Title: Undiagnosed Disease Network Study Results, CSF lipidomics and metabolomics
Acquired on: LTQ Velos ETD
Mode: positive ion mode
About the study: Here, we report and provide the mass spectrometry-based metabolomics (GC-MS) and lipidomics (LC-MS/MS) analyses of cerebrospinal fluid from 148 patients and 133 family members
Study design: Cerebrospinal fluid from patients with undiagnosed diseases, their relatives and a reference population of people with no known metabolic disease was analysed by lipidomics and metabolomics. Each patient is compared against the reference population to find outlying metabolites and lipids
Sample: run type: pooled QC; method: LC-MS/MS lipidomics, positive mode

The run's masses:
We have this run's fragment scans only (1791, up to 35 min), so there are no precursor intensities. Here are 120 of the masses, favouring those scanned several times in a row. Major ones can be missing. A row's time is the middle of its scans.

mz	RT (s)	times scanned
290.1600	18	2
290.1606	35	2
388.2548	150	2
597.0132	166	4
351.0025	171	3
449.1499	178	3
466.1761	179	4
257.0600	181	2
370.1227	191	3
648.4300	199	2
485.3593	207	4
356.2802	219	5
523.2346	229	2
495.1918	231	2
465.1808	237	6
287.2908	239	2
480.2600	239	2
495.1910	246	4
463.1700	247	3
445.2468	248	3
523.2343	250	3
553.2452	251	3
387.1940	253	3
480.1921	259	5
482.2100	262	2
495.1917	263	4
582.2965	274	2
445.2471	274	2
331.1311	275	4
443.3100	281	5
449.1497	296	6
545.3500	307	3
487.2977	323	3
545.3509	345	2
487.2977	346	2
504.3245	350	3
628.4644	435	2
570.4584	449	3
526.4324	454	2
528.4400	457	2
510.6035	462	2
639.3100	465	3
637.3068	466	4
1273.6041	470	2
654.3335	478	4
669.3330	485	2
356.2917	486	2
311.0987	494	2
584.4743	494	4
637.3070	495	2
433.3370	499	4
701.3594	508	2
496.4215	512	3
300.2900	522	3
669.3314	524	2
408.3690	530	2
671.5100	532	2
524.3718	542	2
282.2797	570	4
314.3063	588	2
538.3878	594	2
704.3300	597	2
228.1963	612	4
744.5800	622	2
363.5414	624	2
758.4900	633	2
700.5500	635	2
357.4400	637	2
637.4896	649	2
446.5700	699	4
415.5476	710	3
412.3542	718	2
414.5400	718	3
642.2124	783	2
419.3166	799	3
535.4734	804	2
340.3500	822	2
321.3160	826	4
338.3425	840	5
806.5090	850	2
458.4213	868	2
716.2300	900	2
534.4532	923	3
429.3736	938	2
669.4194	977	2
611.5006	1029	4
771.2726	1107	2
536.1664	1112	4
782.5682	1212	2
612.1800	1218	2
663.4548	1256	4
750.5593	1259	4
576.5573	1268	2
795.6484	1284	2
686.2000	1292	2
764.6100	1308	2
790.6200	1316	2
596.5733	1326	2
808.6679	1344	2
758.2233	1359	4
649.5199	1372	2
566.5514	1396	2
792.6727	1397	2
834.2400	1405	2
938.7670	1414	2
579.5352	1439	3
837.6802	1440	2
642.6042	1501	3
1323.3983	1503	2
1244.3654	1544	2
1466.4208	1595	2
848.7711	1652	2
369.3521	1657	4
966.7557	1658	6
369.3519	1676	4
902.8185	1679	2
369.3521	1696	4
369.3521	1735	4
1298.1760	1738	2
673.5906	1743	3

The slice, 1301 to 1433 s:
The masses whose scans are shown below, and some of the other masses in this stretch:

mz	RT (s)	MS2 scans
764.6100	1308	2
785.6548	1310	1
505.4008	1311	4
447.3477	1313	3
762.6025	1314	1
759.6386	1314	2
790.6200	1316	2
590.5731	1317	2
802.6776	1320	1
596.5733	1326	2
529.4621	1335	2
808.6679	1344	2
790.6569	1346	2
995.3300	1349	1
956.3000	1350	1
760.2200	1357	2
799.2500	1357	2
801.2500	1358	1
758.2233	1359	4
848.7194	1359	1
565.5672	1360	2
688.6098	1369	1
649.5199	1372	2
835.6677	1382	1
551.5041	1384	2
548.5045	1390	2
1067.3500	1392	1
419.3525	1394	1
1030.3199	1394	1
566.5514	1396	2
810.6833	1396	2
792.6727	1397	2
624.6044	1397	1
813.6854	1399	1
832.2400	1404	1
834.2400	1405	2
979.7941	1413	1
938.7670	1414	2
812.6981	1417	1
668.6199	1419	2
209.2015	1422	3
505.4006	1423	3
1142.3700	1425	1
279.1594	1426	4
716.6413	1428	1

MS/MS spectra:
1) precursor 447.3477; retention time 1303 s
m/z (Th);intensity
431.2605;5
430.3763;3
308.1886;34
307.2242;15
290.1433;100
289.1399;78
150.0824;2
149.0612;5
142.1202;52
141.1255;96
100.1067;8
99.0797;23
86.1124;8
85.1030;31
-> Tentative composition C28H47O4+. Some main peaks are unassigned, so the spectrum may be mixed.

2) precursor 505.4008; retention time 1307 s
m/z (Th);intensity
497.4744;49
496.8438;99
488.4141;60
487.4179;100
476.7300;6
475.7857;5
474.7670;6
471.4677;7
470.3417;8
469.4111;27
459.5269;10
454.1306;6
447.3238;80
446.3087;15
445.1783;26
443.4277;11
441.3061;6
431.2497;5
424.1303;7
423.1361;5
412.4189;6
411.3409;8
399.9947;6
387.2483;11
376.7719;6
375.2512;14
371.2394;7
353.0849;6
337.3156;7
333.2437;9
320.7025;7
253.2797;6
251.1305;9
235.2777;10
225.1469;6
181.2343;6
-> Tentative composition C30H53N2O4+. This scan alone may not settle the call.

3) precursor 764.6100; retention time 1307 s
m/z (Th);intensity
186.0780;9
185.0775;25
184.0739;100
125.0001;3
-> A weak lead: PC 34:0, C42H84NO8P, [M+H]+. The selected precursor is its M+2 isotope peak. Confidence 0.54.

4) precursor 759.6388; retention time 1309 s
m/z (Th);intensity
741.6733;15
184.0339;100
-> Tentative composition C43H88N2O6P+. This scan alone may not settle the call. Some main peaks are unassigned, so the spectrum may be mixed.

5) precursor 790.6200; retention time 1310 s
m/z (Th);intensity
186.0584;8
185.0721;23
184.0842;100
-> Tentative composition C47H84NO8+. This scan alone may not settle the call. Some main peaks are unassigned, so the spectrum may be mixed.

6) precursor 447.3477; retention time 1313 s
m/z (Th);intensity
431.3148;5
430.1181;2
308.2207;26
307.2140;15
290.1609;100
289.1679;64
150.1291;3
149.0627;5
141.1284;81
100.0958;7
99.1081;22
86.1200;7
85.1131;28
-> Tentative composition C28H47O4+. This scan alone may not settle the call. Some main peaks are unassigned, so the spectrum may be mixed.

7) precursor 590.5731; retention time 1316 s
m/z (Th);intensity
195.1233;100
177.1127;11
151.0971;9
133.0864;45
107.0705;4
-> Tentative composition C35H76NO5+. Confidence 0.54.
Peak assignments:
- 107.0705 C4H11O3+
- 151.0971 C6H15O4+
- 195.1233 C8H19O5+

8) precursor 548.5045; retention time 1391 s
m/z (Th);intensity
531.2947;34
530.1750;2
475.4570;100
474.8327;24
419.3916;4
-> The ion is C35H66NO3+. This scan alone may not settle the call. Some main peaks are unassigned, so the spectrum may be mixed.

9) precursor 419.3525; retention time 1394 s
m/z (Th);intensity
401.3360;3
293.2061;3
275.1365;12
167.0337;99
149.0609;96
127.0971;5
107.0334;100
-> Tentative composition C27H47O3+. This scan alone may not settle the call. Some main peaks are unassigned, so the spectrum may be mixed.

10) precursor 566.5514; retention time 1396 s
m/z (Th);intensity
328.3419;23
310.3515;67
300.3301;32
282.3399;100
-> The ion is C36H72NO3+. This scan alone may not settle the call. Some main peaks are unassigned, so the spectrum may be mixed.

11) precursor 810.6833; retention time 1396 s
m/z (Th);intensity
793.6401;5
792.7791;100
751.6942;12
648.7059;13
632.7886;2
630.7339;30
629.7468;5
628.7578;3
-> The ion is C48H92NO8+. This scan alone may not settle the call. Some main peaks are unassigned, so the spectrum may be mixed.

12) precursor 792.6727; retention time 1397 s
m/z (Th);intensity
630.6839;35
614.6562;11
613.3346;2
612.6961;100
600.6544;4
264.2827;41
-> The ion is C48H90NO7+. This scan alone may not settle the call. Some main peaks are unassigned, so the spectrum may be mixed.

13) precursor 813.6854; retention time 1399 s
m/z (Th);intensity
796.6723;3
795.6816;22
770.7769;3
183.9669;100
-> Tentative composition C47H94N2O6P+. This scan alone may not settle the call.

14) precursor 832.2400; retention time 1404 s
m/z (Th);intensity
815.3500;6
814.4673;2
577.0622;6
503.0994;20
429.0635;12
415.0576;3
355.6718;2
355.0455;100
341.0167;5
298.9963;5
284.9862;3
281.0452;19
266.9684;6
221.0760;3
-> Reads as siloxane background ion. This scan alone may not settle the call. Confidence 0.93.

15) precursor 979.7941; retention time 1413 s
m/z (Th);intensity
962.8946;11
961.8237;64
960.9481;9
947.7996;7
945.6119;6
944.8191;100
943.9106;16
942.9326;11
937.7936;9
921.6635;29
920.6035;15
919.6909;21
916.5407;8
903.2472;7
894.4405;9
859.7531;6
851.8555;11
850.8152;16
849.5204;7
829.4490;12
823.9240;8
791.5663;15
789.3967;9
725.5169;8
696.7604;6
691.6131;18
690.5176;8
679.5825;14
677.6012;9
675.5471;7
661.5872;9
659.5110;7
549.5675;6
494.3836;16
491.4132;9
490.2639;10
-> C60H108NaO8+; most likely C60H108O8 as [M+Na]+. No structure assigned.

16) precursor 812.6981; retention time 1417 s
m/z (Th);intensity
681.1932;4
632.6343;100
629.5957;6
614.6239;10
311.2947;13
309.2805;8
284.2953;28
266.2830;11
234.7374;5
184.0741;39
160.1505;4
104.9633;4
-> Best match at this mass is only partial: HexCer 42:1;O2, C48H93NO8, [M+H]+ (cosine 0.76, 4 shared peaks). Neutral losses: C6H12O6 to 632.6343.

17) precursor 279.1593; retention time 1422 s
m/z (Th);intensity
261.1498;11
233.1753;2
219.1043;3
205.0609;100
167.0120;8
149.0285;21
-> The ion is C16H23O4+. This scan alone may not settle the call. Some main peaks are unassigned, so the spectrum may be mixed.

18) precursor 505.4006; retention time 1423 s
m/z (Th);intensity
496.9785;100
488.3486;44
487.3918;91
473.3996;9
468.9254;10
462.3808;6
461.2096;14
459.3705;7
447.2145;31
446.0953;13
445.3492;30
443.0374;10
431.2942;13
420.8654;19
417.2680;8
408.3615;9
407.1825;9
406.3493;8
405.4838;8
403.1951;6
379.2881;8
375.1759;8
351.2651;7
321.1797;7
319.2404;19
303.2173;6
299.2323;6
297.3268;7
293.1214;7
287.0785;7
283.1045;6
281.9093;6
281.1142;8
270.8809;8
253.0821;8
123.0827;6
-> Tentative composition C30H53N2O4+. This scan alone may not settle the call.

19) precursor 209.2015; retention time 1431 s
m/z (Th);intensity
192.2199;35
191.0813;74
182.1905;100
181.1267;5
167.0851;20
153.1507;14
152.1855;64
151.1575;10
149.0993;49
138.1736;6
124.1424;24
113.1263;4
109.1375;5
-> Tentative composition C13H25N2+. This scan alone may not settle the call.

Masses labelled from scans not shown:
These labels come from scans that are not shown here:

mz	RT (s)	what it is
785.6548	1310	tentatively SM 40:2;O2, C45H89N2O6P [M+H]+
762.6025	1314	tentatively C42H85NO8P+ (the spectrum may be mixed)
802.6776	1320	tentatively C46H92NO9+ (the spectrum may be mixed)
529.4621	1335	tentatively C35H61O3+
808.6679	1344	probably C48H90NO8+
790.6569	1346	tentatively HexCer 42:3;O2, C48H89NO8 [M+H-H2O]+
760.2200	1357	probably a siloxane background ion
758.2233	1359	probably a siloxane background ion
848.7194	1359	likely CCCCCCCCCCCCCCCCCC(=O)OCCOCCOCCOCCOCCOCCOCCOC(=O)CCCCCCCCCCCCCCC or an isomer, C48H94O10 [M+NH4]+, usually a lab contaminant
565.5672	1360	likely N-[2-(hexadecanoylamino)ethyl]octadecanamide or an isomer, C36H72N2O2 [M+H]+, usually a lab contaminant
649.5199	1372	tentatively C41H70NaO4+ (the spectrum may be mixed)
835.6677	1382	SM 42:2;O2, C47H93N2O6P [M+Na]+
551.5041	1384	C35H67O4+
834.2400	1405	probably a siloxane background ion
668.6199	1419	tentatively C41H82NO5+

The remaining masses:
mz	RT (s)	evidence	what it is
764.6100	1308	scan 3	perhaps an isotope peak of C42H85NO8P+
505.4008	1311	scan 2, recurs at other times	tentatively C30H53N2O4+ (perhaps background, or a peak's tail)
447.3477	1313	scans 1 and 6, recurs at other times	tentatively C28H47O4+ (the spectrum may be mixed) (perhaps background, or a peak's tail)
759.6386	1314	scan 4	tentatively C43H88N2O6P+ (the spectrum may be mixed)
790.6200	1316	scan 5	tentatively C47H84NO8+ (the spectrum may be mixed)
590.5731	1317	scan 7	tentatively C35H76NO5+
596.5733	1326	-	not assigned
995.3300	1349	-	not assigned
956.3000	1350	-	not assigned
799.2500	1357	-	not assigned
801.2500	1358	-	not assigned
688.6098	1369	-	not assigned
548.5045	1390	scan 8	probably C35H66NO3+ (the spectrum may be mixed)
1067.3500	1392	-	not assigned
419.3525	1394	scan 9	tentatively C27H47O3+ (the spectrum may be mixed)
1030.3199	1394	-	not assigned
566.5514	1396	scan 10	probably C36H72NO3+ (the spectrum may be mixed)
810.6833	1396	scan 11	probably C48H92NO8+ (the spectrum may be mixed)
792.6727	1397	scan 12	probably C48H90NO7+ (the spectrum may be mixed)
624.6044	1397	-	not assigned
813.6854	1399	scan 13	tentatively C47H94N2O6P+
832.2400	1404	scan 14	probably a siloxane background ion
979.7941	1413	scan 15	probably C60H108O8 [M+Na]+
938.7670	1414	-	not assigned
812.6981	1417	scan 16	not assigned
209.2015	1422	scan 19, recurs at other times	tentatively C13H25N2+ (perhaps background, or a peak's tail)
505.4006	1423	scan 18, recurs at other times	tentatively C30H53N2O4+ (perhaps background, or a peak's tail)
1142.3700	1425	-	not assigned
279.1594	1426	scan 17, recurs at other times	probably C16H23O4+ (the spectrum may be mixed) (perhaps background, or a peak's tail)
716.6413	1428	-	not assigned